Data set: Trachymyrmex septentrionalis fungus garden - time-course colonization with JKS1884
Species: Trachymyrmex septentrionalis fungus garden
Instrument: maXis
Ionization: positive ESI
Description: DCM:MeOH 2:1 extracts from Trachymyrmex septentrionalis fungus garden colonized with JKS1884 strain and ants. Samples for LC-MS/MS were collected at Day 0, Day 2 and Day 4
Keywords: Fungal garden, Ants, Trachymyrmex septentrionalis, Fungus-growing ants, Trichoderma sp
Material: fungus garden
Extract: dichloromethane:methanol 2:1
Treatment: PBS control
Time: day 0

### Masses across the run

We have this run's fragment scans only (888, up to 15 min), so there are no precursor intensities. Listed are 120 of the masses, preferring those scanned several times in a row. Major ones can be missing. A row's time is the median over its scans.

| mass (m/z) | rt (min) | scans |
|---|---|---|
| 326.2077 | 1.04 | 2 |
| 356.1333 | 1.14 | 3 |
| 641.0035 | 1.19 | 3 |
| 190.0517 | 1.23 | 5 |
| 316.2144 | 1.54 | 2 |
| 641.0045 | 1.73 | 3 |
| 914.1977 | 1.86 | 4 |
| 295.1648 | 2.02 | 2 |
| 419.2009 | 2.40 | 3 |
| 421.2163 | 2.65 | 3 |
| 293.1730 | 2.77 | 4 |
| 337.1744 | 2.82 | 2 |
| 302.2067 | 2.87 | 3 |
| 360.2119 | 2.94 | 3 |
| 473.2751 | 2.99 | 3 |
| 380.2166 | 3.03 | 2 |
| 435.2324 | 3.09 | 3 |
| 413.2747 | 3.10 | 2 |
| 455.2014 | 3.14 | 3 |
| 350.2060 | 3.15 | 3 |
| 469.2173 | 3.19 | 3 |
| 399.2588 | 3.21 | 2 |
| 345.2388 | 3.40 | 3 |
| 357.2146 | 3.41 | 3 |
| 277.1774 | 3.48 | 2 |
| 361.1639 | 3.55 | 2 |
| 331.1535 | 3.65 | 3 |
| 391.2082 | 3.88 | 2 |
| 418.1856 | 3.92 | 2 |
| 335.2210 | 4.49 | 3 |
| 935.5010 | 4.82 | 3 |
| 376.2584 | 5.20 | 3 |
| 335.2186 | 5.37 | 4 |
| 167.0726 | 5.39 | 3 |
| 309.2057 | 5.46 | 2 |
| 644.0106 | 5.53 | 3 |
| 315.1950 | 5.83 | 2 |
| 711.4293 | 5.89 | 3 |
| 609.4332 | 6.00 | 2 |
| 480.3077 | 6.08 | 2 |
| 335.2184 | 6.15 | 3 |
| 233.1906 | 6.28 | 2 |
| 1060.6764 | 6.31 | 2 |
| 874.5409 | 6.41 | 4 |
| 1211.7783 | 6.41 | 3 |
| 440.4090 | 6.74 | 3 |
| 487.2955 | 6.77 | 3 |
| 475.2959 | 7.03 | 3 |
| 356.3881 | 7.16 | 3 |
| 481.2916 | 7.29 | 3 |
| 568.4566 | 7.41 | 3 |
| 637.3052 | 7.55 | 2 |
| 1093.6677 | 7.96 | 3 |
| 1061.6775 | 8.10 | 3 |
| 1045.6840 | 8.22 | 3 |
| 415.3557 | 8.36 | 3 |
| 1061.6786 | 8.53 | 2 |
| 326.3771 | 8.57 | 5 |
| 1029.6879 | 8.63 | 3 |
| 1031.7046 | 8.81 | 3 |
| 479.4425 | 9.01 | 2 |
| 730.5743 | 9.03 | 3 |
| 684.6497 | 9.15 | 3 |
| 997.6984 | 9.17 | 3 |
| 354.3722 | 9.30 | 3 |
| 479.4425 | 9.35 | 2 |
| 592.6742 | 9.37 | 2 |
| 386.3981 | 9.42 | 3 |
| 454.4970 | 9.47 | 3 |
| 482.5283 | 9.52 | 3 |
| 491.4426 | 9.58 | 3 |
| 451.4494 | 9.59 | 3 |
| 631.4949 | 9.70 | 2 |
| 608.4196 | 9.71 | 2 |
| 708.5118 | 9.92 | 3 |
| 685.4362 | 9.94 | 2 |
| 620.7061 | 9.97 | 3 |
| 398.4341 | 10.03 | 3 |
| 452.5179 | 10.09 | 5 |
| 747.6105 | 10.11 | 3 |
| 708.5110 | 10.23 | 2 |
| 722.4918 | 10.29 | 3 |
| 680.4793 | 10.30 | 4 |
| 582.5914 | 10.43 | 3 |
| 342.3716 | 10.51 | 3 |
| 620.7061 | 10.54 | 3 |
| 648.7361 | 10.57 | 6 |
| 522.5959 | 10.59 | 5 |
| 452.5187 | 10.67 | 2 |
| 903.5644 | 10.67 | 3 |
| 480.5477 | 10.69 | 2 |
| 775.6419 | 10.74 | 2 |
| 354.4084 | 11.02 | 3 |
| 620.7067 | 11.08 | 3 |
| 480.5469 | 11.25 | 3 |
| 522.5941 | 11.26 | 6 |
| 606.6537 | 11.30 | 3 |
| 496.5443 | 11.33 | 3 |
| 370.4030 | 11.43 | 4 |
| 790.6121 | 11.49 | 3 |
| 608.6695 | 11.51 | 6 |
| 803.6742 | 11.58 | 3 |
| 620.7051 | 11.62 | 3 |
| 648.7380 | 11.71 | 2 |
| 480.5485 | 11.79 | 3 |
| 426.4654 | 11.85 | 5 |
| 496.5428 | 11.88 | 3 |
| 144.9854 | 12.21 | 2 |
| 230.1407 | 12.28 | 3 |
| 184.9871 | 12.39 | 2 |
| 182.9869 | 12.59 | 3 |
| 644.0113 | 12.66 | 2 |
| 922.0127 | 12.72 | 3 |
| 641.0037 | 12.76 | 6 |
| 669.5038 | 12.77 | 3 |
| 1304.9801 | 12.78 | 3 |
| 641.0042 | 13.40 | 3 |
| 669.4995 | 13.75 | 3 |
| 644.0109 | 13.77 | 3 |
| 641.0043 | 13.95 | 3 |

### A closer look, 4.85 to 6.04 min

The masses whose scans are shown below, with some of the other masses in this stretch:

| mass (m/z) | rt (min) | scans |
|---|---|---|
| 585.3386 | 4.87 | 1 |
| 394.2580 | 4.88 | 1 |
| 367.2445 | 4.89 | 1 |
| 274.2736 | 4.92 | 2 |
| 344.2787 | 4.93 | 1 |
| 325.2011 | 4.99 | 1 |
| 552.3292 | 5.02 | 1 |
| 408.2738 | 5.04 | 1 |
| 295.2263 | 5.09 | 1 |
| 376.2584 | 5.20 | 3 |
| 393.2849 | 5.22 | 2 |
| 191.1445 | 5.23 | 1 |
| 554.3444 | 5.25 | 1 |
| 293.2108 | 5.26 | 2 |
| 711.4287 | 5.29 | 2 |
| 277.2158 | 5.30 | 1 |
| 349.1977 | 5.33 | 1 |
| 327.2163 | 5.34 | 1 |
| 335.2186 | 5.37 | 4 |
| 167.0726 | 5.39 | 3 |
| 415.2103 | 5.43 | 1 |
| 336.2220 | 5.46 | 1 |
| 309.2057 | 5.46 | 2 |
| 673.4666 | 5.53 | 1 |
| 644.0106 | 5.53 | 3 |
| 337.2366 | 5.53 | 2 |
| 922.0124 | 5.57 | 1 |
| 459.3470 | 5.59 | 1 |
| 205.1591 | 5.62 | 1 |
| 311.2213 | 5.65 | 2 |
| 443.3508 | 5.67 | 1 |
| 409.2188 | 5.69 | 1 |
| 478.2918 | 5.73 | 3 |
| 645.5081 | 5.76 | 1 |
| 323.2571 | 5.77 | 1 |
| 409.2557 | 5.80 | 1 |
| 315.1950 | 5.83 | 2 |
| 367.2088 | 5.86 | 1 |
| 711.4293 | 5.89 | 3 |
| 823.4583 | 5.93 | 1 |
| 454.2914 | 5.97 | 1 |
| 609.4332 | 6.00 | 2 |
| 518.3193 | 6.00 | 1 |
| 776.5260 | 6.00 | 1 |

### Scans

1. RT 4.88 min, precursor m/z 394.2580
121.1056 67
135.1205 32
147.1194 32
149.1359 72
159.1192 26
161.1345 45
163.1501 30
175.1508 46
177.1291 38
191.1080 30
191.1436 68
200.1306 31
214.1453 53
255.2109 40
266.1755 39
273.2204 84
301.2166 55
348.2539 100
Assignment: C22H36NO5+; most likely C22H35NO5 as [M+H]+. No structure assigned.

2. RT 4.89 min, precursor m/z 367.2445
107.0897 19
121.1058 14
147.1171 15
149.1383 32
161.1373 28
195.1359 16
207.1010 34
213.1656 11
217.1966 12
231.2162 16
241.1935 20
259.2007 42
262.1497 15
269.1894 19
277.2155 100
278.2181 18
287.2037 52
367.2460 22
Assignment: Tentative composition C19H36NaO5+.

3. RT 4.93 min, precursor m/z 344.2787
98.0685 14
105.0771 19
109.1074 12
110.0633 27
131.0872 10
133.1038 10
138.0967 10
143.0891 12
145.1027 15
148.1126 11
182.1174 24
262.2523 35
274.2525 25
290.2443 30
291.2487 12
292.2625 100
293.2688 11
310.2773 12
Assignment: Composition C19H38NO4+; not identified further.

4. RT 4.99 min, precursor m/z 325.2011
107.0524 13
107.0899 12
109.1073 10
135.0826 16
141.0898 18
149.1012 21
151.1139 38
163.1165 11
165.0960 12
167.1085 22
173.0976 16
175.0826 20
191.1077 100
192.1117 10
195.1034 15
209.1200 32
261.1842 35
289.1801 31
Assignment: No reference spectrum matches. Formula: undetermined. By mass alone: 167.1085 C10H15O2+.

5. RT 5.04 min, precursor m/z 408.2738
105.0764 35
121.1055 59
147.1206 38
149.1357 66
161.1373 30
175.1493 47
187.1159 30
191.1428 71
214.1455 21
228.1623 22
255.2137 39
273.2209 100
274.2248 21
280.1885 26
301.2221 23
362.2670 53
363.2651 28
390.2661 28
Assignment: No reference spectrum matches. Formula: undetermined. Precursor loses H2O to 390.2661.

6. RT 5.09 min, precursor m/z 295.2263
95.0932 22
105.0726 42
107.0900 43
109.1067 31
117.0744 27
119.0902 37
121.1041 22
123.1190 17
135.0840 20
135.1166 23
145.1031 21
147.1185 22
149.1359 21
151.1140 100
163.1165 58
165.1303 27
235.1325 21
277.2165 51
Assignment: Composition C18H31O3+; not identified further. This scan alone may not settle the call. Some main peaks are unassigned, so the spectrum may be mixed.

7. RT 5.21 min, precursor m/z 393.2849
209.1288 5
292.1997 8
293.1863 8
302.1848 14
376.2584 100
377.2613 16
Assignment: Tentative composition C21H37N4O3+. Another ion of the same compound would help confirm this.

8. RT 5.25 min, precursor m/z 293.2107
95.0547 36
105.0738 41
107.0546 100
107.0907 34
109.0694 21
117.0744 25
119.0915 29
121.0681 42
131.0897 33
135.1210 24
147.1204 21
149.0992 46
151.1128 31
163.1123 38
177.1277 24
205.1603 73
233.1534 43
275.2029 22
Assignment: Composition C18H29O3+; not identified further. This scan alone may not settle the call. Some main peaks are unassigned, so the spectrum may be mixed.

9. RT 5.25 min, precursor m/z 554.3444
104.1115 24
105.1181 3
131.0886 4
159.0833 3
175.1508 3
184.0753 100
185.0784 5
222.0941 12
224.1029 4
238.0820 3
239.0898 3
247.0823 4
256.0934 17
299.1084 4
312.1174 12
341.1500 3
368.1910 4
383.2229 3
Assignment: C26H53NO9P+; most likely C26H52NO9P as [M+H]+. No structure assigned. This scan alone may not settle the call.
Chance of each structure for C26H52NO9P [M+H]+:
  0.08 CC(=O)OC(COCCCCCCCCCCCCCCCC(=O)O)COP(=O)([O-])OCC[N+](C)(C)C
  0.92 not listed
Peaks:
  184.0753 = C5H15NO4P+

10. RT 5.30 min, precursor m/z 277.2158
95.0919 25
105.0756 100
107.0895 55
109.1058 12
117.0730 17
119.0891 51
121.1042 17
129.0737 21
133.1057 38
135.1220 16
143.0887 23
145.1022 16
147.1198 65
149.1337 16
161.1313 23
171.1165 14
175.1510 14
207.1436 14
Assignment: Composition C18H29O2+; not identified further. This scan alone may not settle the call. Some main peaks are unassigned, so the spectrum may be mixed.

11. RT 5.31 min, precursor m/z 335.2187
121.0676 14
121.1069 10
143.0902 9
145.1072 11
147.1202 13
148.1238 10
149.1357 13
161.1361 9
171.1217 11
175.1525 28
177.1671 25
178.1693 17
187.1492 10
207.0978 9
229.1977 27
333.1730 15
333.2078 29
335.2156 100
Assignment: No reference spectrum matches. Formula: undetermined.

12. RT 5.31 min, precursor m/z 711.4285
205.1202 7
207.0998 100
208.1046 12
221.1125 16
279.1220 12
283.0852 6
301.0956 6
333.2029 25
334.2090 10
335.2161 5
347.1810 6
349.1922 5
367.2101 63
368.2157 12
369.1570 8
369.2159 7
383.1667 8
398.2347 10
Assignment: Tentative composition C36H64NaO12+.
Peaks:
  205.1202 = C11H18NaO2+
  207.0998 = C10H16NaO3+
  279.1220 = C13H20NaO5+
  369.1570 = C18H25O8+

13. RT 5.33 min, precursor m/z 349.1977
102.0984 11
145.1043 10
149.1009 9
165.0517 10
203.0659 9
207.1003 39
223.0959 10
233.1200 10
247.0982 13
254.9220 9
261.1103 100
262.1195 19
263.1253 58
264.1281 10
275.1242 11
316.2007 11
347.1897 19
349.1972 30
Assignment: Tentative composition C18H30NaO5+. Another ion of the same compound would help confirm this.
Peaks:
  207.1003 = C10H16NaO3+
  223.0959 = C10H16NaO4+
  261.1103 = C13H18NaO4+ loss of C5H12O
  262.1195 = C13H19NaO4+•
  263.1253 = C13H20NaO4+ loss of C5H10O
  349.1972 = C18H30NaO5+ precursor

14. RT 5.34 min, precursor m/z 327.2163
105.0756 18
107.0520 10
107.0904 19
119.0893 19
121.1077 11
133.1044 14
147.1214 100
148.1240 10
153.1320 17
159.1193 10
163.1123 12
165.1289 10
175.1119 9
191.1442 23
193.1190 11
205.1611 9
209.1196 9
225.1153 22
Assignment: Tentative composition C18H31O5+. This scan alone may not settle the call. Some main peaks are unassigned, so the spectrum may be mixed.

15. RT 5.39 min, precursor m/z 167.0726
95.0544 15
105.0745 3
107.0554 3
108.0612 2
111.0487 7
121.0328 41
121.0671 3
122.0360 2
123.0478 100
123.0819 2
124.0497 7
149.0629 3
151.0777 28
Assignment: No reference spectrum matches. Ranked ion formulas (unconfirmed): C6H15O3S+ 0.12. Precursor loses C2H6O to 121.0328.

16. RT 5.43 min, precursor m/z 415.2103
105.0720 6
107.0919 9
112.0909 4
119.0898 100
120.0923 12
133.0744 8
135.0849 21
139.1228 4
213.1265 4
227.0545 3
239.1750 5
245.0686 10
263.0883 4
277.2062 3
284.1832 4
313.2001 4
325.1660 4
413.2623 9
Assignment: C24H31O6+; most likely C24H30O6 as [M+H]+. No structure assigned. Some main peaks are unassigned, so the spectrum may be mixed.

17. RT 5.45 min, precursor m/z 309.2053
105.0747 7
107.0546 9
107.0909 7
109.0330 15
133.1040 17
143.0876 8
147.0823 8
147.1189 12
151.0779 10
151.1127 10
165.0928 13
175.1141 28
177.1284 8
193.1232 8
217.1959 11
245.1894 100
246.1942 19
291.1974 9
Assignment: Composition C18H29O4+; not identified further. This scan alone may not settle the call.

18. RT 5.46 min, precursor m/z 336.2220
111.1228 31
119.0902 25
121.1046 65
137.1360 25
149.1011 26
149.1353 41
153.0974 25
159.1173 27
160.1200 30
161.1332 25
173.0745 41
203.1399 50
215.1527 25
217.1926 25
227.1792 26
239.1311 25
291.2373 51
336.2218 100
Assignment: Tentative composition C18H32NaO4+. The selected precursor is its M+1 isotope peak.

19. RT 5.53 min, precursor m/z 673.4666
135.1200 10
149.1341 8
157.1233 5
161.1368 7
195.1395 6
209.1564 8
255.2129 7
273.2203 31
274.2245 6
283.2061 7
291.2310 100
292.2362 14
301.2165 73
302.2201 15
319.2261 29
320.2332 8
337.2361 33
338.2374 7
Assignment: Composition C40H65O8+; not identified further. This scan alone may not settle the call.

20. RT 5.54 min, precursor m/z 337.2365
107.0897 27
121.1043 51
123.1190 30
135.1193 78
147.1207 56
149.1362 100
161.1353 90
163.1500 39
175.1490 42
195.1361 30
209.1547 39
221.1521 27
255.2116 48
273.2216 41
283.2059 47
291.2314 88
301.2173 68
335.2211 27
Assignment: Composition C20H33O4+; not identified further. This scan alone may not settle the call. Some main peaks are unassigned, so the spectrum may be mixed.

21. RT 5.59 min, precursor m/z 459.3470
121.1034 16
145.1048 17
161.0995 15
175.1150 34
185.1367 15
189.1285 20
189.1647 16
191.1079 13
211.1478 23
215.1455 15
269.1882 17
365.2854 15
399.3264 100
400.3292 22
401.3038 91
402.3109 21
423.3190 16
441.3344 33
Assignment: Tentative composition C29H47O4+. This scan alone may not settle the call.

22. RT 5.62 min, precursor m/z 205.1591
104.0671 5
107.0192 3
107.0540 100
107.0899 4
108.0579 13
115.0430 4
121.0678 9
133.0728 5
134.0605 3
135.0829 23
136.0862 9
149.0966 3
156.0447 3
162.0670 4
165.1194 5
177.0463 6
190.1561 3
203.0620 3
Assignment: Composition C14H21O+; not identified further. This scan alone may not settle the call. Some main peaks are unassigned, so the spectrum may be mixed.

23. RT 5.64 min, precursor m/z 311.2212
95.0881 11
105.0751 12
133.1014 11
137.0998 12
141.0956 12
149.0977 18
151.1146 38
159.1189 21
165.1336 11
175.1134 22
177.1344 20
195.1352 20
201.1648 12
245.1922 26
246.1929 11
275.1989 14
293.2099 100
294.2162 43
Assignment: C18H31O4+; most likely C18H30O4 as [M+H]+. No structure assigned.

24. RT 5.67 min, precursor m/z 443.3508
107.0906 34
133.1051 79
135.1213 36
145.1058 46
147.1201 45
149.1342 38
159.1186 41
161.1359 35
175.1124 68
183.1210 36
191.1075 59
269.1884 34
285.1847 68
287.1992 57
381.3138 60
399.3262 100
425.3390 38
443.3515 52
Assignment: Tentative composition C29H47O3+. This spectrum alone may not be enough to confirm it.

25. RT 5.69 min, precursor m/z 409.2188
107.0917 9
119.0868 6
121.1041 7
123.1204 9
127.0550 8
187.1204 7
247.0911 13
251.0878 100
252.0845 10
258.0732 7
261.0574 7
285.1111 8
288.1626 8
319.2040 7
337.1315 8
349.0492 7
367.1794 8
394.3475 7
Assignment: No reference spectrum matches. Formula: undetermined. By mass alone: 127.0550 C10H7+, 119.0868 C9H11+.

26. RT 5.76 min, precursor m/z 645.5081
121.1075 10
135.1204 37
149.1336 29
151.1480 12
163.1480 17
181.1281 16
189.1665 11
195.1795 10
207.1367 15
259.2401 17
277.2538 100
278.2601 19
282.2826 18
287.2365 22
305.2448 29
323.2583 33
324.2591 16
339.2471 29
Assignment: Tentative composition C40H69O6+. Another ion of the same compound would help confirm this.

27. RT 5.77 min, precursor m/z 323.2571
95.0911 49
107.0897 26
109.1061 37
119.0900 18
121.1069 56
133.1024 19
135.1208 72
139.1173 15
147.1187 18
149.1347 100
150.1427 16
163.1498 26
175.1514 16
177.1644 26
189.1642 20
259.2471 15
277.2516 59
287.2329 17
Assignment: Composition C20H35O3+; not identified further. This scan alone may not settle the call. Some main peaks are unassigned, so the spectrum may be mixed.

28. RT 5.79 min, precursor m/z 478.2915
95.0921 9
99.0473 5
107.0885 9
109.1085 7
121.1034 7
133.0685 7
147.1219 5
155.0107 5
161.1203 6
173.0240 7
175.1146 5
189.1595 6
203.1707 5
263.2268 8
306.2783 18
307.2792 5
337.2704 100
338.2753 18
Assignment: Composition C23H45NO7P+; not identified further. This scan alone may not settle the call.

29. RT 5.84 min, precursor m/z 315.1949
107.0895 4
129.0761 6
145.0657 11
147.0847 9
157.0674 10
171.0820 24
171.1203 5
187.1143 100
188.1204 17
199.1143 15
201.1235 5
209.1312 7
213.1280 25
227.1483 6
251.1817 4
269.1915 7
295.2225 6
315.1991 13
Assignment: Composition C20H27O3+; not identified further. This scan alone may not settle the call. Some main peaks are unassigned, so the spectrum may be mixed.

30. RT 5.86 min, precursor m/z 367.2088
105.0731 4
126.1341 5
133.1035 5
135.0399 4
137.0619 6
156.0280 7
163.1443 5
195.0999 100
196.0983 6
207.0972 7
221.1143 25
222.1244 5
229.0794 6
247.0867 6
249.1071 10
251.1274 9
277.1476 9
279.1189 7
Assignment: Tentative composition C18H32NaO6+. This scan alone may not settle the call.
Peaks:
  195.0999 = C9H16NaO3+
  251.1274 = C12H20NaO4+

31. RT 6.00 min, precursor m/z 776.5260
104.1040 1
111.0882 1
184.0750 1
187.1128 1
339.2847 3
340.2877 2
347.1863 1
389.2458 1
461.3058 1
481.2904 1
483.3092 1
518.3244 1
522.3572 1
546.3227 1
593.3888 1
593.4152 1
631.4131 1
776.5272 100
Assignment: Tentatively Hypocrin NPDG C, CCCCCCCC(=O)NC(C)(C)C(=O)NCC(=O)NC(CC(C)C)C(=O)NC(C)(C)C(=O)NCC(=O)NC(C(=O)NC(CO)CC(C)C)C(C)CC or a related isomer (C38H71N7O8, [M+Na]+). Another ion of the same compound would help confirm this.
Peaks:
  184.0750 = C10H11NNaO+
  187.1128 = C13H15O+
  339.2847 = C15H36N6NaO+
  340.2877 = C20H38NO3+
  546.3227 = C21H45N7NaO8+
  593.3888 = C29H54N4NaO7+
  776.5272 = C38H71N7NaO8+ precursor

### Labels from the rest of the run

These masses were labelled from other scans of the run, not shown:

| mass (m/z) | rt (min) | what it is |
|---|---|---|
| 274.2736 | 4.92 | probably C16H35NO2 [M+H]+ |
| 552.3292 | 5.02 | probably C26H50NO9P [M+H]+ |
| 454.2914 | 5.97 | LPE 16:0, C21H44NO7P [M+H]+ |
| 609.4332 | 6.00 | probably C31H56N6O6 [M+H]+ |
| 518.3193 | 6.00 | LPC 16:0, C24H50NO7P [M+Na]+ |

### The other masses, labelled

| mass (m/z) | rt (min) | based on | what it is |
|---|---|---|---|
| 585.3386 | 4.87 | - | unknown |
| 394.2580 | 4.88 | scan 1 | probably C22H35NO5 [M+H]+ |
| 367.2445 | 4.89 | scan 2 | tentatively C19H36NaO5+ |
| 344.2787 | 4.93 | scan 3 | probably C19H38NO4+ |
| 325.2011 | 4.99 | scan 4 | unknown |
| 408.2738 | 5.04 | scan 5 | unknown |
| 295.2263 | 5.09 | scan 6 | probably C18H31O3+ (the spectrum may be mixed) |
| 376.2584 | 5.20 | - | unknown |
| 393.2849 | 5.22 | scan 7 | tentatively C21H37N4O3+ |
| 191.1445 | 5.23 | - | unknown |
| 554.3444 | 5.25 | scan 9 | probably C26H52NO9P [M+H]+ |
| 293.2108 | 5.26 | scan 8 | probably C18H29O3+ (the spectrum may be mixed) |
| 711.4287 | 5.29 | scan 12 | tentatively C36H64NaO12+ |
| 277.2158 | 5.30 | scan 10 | probably C18H29O2+ (the spectrum may be mixed) |
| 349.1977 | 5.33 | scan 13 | tentatively C18H30NaO5+ |
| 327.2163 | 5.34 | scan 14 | tentatively C18H31O5+ (the spectrum may be mixed) |
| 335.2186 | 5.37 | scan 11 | unknown |
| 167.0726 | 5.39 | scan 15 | unknown |
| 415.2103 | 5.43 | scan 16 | probably C24H30O6 [M+H]+ (the spectrum may be mixed) |
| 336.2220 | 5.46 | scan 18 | perhaps an isotope peak of C18H32NaO4+ |
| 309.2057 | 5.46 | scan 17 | probably C18H29O4+ |
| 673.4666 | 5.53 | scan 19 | probably C40H65O8+ |
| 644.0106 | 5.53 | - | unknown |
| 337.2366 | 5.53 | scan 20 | probably C20H33O4+ (the spectrum may be mixed) |
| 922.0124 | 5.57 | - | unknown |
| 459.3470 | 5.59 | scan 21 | tentatively C29H47O4+ |
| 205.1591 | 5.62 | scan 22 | probably C14H21O+ (the spectrum may be mixed) |
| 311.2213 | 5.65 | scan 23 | probably C18H30O4 [M+H]+ |
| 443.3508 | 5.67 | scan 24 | tentatively C29H47O3+ |
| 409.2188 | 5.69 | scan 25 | unknown |
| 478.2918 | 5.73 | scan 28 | probably C23H45NO7P+ |
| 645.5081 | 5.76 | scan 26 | tentatively C40H69O6+ |
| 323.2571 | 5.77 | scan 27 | probably C20H35O3+ (the spectrum may be mixed) |
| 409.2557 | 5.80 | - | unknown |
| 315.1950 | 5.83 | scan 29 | probably C20H27O3+ (the spectrum may be mixed) |
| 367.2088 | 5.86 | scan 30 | tentatively C18H32NaO6+ |
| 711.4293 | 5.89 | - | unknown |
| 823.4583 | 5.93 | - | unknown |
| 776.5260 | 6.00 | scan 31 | tentatively Hypocrin NPDG C or an isomer, C38H71N7O8 [M+Na]+ |